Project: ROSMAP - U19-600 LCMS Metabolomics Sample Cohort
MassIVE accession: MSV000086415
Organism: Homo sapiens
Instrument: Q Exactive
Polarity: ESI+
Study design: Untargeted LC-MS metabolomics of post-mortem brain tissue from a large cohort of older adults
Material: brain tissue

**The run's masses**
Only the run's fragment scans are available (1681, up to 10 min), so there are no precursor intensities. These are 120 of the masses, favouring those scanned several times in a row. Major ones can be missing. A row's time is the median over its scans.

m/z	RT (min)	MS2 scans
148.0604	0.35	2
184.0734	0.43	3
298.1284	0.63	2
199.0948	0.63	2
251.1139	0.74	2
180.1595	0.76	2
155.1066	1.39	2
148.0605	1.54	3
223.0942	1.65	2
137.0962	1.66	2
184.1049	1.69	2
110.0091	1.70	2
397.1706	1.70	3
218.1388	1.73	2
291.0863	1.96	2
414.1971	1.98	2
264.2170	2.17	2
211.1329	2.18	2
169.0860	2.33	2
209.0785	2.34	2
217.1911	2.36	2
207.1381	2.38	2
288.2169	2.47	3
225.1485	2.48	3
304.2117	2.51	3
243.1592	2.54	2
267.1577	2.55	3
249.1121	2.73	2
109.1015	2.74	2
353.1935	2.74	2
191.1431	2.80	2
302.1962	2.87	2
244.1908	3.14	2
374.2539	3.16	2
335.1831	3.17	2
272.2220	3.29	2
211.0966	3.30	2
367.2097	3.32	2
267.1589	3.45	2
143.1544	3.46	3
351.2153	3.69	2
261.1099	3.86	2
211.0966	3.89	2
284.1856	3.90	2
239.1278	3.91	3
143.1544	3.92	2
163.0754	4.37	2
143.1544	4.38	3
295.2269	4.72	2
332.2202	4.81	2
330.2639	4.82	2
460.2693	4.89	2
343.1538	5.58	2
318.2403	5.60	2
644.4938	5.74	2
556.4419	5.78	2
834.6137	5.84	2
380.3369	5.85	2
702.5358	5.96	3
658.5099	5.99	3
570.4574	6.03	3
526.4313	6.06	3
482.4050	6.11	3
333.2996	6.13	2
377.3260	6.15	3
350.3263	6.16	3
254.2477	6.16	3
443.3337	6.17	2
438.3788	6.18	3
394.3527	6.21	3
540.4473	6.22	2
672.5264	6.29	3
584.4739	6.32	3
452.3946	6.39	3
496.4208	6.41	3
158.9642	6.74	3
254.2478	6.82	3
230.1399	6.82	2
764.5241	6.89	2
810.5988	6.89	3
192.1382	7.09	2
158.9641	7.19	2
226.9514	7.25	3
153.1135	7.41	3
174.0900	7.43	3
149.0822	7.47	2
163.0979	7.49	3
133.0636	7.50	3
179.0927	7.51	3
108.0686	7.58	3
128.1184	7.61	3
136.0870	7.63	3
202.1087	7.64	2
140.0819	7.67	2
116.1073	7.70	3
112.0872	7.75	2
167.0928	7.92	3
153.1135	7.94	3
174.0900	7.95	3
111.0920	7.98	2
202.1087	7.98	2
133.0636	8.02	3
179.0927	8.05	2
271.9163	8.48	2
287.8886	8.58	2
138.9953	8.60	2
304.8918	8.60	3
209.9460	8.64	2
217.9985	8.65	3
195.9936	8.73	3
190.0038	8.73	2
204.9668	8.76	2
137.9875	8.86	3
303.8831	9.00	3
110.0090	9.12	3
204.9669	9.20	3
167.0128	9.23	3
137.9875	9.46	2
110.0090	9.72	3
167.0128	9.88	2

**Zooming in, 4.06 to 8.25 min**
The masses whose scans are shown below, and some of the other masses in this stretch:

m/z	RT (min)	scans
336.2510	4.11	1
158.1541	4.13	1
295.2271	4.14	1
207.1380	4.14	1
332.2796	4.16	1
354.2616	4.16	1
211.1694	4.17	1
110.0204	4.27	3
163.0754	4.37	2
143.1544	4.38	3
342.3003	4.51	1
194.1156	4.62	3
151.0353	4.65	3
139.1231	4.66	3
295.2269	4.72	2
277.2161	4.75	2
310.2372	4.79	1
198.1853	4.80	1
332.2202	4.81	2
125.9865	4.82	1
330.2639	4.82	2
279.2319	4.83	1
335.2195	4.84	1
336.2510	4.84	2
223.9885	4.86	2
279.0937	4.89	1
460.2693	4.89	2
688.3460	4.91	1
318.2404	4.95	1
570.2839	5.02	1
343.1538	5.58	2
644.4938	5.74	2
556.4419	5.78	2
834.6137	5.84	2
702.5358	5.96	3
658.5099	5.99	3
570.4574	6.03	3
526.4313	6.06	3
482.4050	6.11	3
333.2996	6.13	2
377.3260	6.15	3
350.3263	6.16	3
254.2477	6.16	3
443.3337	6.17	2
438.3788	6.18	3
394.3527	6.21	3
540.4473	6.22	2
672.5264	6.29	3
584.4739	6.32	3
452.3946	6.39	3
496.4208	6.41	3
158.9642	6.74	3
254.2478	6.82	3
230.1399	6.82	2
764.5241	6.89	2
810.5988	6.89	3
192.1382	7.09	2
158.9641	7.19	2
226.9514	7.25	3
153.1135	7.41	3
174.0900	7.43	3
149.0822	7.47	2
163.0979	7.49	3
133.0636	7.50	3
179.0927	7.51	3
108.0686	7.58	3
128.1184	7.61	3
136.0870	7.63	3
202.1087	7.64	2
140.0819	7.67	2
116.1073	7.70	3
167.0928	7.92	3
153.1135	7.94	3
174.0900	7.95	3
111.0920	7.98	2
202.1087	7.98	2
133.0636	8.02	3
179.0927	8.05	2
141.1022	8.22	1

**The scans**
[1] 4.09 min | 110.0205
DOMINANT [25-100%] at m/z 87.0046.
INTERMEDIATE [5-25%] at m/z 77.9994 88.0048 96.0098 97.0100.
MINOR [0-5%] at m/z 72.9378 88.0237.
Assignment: Reads as inorganic or metal-containing ion. A better scan would help confirm this. (p = 0.89)

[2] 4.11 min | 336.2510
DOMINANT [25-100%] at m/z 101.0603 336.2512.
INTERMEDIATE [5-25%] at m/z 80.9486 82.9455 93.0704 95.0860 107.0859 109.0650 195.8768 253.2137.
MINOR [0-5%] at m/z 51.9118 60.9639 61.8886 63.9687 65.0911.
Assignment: Ion formula C18H35NNaO3+; adduct and structure open. This ion alone may not settle the call. (p = 0.98)

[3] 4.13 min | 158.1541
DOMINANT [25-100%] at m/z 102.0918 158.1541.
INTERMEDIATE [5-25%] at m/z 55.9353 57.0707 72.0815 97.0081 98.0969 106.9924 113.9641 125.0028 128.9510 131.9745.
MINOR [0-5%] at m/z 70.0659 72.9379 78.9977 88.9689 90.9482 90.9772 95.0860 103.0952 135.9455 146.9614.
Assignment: Precursor loses C4H8 to 102.0918. Fragment formulas: 102.0918 C5H12NO+, 98.0969 C6H12N+, 72.0815 C4H10N+, 57.0707 C4H9+. Ion formula C9H20NO+; adduct and structure open.

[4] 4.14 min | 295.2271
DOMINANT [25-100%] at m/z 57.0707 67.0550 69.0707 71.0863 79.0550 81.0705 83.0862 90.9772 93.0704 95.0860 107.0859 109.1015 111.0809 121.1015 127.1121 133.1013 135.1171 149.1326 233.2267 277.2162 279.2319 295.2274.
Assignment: Precursor loses H2O to 277.2162. Fragments: 81.0705 C6H9+, 57.0707 C4H9+. C18H31O3+; most likely C18H30O3 as [M+H]+. No structure assigned. (p = 0.81)

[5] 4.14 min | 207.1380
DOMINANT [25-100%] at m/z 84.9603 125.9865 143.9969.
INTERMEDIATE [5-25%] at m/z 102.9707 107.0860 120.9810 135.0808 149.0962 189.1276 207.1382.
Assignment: Best ion formula, uncertain: C13H19O2+. A better scan would help confirm this. Much of the strong signal is not assigned to this ion.

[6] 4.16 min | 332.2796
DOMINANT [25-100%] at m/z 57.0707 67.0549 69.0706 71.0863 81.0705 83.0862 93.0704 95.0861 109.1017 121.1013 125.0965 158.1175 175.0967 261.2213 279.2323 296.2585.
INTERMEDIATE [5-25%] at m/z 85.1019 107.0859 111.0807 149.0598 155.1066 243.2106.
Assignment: Precursor loses 2 H2O to 296.2585. Fragment formulas: 279.2323 C18H31O2+, 109.1017 C8H13+, 95.0861 C7H11+, 81.0705 C6H9+. Best ion formula, uncertain: C18H38NO4+. (p = 0.84)

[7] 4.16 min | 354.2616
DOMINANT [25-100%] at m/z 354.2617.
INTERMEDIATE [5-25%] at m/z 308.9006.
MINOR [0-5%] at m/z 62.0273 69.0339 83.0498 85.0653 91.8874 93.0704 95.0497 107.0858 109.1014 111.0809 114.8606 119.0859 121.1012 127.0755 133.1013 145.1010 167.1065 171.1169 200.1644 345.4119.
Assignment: Ion formula C18H37NNaO4+; adduct and structure open. This ion alone may not settle the call. (p = 0.93)

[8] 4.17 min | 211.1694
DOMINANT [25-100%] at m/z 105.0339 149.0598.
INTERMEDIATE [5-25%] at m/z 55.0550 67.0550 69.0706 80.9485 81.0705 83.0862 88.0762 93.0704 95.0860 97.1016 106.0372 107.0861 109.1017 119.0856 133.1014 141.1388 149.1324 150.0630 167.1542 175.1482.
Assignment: Precursor loses 2 H2O to 175.1482. Assigned ions: 175.1482 C13H19+, 133.1014 C10H13+, 109.1017 C8H13+, 95.0860 C7H11+, 93.0704 C7H9+, 81.0705 C6H9+. Ion formula C13H23O2+; adduct and structure open.

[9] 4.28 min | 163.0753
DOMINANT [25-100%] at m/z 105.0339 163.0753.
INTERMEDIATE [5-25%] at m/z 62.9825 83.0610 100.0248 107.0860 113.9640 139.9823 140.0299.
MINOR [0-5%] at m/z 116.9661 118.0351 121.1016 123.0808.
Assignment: Assigned product ions: 107.0860 C8H11+, 105.0339 C7H5O+. Ion formula C10H11O2+; adduct and structure open. (p = 0.94)

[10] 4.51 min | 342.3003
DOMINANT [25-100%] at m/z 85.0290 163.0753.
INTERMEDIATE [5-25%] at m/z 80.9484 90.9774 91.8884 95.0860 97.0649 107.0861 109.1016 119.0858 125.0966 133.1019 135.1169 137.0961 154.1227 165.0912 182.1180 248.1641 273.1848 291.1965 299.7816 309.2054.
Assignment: Best ion formula, uncertain: C20H40NO3+. (p = 0.82)

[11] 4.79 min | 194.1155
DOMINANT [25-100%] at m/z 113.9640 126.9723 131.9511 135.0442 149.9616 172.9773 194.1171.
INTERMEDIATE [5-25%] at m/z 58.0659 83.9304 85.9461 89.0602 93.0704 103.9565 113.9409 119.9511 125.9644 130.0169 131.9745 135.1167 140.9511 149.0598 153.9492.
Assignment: Reads as inorganic or metal-containing ion. A better scan would help confirm this. (p = 0.78)

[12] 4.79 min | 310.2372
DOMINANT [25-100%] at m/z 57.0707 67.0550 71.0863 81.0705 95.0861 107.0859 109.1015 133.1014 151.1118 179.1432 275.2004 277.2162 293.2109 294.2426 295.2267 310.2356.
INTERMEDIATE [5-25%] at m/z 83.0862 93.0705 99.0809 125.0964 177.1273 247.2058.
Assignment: Precursor loses NH3 to 293.2109, H2O + NH3 to 275.2004. Fragments: 275.2004 C18H27O2+, 179.1432 C12H19O+. Best ion formula, uncertain: C18H32NO3+. (p = 0.81)

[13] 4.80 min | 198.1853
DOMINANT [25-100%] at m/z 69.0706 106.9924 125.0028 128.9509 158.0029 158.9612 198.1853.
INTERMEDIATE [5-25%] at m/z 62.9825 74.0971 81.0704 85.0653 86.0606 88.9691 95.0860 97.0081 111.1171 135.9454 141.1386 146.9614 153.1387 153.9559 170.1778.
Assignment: Reads as inorganic or metal-containing ion. A better scan would help confirm this. (p = 0.78)

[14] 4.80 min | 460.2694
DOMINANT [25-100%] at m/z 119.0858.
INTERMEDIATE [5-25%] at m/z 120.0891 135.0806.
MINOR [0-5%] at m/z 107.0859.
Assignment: Ranked ion formulas (unconfirmed): C26H38NO6+, score 0.78. Under C26H38NO6+: fragments: 135.0806 C9H11O+, 119.0858 C9H11+. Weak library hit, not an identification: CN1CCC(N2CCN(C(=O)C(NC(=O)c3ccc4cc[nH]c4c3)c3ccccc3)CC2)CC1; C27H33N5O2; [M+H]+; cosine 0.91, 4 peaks.

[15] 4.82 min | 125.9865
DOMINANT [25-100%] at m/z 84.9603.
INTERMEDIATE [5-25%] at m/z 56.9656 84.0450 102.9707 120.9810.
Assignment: Likely calcium adduct ion: CaC3H4NO2+. (p = 0.65)

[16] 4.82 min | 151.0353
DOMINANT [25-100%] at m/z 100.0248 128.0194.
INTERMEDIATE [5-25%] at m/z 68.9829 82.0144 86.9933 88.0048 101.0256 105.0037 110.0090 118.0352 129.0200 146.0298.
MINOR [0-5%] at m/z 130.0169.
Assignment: Likely magnesium adduct ion: MgC5H7N2O2+. (p = 0.79)

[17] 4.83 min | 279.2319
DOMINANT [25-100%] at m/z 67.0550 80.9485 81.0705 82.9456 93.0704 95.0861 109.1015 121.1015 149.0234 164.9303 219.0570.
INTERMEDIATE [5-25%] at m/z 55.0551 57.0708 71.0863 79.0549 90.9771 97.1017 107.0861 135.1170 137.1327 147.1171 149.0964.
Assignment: Fragments: 95.0861 C7H11+, 81.0705 C6H9+. Ion formula C18H31O2+; adduct and structure open. (p = 1.00)

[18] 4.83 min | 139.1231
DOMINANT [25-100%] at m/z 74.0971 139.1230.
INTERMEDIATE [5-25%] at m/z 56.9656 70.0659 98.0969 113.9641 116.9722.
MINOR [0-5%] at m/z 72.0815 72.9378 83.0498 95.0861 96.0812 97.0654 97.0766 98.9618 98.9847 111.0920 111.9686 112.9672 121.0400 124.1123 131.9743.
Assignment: Precursor loses C2H4 to 111.0920, C3H6 to 97.0766. Best ion formula, uncertain: C8H15N2+. The call may need more than this one scan. (p = 0.73)

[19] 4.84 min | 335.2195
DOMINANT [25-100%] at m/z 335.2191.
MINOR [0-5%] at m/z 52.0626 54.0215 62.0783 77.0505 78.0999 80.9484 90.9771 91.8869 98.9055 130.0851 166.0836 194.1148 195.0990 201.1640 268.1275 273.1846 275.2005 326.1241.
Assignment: Ion formula C18H32NaO4+; adduct and structure open. A better scan would help confirm this.

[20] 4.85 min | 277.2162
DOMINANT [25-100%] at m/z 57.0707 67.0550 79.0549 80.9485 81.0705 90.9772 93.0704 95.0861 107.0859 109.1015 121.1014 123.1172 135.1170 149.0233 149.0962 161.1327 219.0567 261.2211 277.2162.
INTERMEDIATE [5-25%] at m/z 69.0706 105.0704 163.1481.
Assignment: Fragment formulas: 95.0861 C7H11+, 81.0705 C6H9+. Ion formula C18H29O2+; adduct and structure open. (p = 1.00)

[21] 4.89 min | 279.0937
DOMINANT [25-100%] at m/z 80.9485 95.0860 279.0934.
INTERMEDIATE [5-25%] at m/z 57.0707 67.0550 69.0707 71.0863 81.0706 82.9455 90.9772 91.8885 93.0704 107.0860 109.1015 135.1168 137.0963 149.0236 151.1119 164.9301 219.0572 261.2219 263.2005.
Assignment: Best ion formula, uncertain: C18H16OP+.

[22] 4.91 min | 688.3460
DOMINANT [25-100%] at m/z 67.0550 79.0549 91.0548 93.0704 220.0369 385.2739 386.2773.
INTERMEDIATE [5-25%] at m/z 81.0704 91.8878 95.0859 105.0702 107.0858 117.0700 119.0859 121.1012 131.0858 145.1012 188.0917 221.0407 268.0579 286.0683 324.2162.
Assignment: C33H55NO12P+; most likely C33H54NO12P as [M+H]+. No structure assigned. A better scan would help confirm this. (p = 0.79).
Ranked candidates for C33H54NO12P [M+H]+:
- CCC=CCC=CCC=CCC=CCC=CCC=CCCC(=O)OCC(O)COP(=O)(O)OCCNCC1(O)OCC(O)C(O)C1O: 26%
- CCC=CCC=CCC=CCC=CCC=CCC=CCCC(=O)OC(CO)COP(=O)(O)OCCNCC1(O)OCC(O)C(O)C1O: 21%
- other: 53%

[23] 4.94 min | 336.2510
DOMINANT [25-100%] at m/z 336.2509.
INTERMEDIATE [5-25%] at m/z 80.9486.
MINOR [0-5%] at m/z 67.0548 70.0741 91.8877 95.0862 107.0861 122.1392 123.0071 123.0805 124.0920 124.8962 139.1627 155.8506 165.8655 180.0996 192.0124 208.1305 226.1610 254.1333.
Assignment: Best ion formula, uncertain: C18H35NNaO3+. A better scan would help confirm this.

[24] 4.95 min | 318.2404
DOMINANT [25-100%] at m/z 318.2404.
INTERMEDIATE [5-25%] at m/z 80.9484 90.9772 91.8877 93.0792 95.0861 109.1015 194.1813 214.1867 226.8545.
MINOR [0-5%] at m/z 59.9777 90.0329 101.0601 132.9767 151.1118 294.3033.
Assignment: Ion formula C18H33NNaO2+; adduct and structure open. This ion alone may not settle the call.

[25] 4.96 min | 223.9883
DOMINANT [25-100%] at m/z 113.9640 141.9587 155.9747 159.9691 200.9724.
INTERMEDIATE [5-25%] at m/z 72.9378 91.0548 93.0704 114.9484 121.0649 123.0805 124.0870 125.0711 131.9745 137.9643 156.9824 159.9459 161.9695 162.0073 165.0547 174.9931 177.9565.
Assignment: Reads as inorganic or metal-containing ion. (p = 0.80)

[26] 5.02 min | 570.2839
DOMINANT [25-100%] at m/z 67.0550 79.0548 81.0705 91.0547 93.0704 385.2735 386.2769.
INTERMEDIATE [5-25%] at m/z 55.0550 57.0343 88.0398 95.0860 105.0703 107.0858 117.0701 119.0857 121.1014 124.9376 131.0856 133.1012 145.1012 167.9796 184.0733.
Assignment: Assigned ions: 93.0704 C7H9+, 91.0547 C7H7+, 79.0548 C6H7+, 67.0550 C5H7+. Ion formula C28H45NO9P+; adduct and structure open. (p = 1.00) Likely class: Glycerophospholipids.

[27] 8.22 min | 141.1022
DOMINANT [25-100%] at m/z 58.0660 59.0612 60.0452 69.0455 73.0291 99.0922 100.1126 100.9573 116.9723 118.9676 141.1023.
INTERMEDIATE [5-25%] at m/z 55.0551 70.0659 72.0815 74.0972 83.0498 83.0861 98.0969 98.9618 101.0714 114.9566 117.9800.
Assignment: Precursor loses C2H2O to 99.0922, HNCO to 98.0969. C7H13N2O+; most likely C7H12N2O as [M+H]+. No structure assigned. (p = 0.74)

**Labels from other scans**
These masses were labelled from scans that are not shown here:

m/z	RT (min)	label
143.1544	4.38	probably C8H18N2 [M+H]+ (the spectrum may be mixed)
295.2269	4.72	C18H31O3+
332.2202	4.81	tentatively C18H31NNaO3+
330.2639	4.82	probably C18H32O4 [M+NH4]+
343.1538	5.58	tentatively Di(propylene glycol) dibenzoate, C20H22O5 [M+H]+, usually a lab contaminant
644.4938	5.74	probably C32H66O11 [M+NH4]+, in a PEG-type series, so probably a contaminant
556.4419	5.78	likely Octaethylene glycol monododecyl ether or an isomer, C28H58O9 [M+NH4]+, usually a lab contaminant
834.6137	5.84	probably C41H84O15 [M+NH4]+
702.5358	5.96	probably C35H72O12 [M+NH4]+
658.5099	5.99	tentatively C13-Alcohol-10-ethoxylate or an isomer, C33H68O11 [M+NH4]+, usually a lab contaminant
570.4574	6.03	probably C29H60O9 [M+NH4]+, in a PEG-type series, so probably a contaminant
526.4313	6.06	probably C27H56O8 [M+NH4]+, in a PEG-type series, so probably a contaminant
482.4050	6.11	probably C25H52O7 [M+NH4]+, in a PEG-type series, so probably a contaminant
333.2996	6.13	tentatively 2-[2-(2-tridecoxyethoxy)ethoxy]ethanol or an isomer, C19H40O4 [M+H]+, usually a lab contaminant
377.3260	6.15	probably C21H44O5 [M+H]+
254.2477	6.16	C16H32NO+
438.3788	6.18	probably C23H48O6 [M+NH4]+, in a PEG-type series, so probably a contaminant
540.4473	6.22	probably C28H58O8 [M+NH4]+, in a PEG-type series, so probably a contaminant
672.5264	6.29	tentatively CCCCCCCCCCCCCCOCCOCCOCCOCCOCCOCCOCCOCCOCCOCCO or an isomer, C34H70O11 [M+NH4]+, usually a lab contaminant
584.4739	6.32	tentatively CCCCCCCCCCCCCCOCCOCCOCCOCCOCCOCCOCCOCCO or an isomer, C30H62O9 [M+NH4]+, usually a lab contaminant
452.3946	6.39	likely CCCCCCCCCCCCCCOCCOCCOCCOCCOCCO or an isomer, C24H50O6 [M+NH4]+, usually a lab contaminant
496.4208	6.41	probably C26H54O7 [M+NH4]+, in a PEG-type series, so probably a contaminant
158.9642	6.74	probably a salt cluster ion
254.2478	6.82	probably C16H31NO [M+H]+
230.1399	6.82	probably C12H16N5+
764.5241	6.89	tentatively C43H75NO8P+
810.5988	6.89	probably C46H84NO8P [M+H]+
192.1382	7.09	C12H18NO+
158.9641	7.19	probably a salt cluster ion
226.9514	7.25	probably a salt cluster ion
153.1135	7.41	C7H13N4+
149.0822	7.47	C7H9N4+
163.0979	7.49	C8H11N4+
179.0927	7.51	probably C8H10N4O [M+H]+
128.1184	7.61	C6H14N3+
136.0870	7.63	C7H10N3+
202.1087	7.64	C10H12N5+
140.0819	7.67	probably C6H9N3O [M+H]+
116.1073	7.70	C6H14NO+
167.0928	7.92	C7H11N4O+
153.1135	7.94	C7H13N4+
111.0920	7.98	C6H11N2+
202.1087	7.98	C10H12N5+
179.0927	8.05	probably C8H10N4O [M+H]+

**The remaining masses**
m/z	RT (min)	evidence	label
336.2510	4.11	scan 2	probably C18H35NNaO3+
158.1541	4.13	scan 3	probably C9H20NO+
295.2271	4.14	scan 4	probably C18H30O3 [M+H]+
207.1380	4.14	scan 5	tentatively C13H19O2+ (the spectrum may be mixed)
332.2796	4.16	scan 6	tentatively C18H38NO4+
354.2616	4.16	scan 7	probably C18H37NNaO4+
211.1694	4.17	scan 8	probably C13H23O2+
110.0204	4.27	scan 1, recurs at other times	probably an inorganic or metal-containing ion (perhaps background, or a peak's tail)
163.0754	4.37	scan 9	C10H11O2+
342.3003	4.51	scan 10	tentatively C20H40NO3+
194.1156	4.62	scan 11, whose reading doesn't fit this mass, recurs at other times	unknown (perhaps background, or a peak's tail)
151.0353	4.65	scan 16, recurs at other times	probably a magnesium adduct ion (perhaps background, or a peak's tail)
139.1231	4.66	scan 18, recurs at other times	tentatively C8H15N2+ (perhaps background, or a peak's tail)
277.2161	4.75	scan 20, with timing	probably [M+H-2H2O]+ of the molecule that gives 330.2639 (C18H32O4)
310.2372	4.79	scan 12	tentatively C18H32NO3+
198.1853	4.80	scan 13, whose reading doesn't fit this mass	unknown
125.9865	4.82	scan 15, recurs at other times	probably a calcium adduct ion (perhaps background, or a peak's tail)
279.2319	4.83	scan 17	C18H31O2+
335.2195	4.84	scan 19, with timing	probably [M+Na]+ of the molecule that gives 330.2639 (C18H32O4)
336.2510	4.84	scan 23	tentatively C18H35NNaO3+
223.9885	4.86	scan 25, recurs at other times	probably an inorganic or metal-containing ion (perhaps background, or a peak's tail)
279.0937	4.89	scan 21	tentatively C18H16OP+
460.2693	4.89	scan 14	unknown
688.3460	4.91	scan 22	probably C33H54NO12P [M+H]+
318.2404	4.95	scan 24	probably C18H33NNaO2+
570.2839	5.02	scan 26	C28H45NO9P+
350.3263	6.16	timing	probably [M+NH4]+ of the molecule that gives 333.2996 (tentatively 2-[2-(2-tridecoxyethoxy)ethoxy]ethanol or an isomer), usually a lab contaminant
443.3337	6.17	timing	probably [M+Na]+ of the molecule that gives 438.3788 (C23H48O6), in a PEG-type series, so probably a contaminant
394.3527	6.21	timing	probably [M+NH4]+ of the molecule that gives 377.3260 (C21H44O5)
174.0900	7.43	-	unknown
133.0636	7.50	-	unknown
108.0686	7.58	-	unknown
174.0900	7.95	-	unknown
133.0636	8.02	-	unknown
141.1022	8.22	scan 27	probably C7H12N2O [M+H]+

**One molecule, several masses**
- At 4.82 min, 3 masses probably come from one molecule, C18H32O4: 330.2639 [M+NH4]+, 335.2195 [M+Na]+ and 277.2161 [M+H-2H2O]+.
- At 6.13 min, 2 masses probably come from one molecule, tentatively 2-[2-(2-tridecoxyethoxy)ethoxy]ethanol or an isomer (C19H40O4), usually a lab contaminant: 333.2996 [M+H]+ and 350.3263 [M+NH4]+.
- At 6.15 min, 2 masses probably come from one molecule, C21H44O5: 377.3260 [M+H]+ and 394.3527 [M+NH4]+.
- At 6.18 min, 2 masses probably come from one molecule, C23H48O6, in a PEG-type series, so probably a contaminant: 438.3788 [M+NH4]+ and 443.3337 [M+Na]+.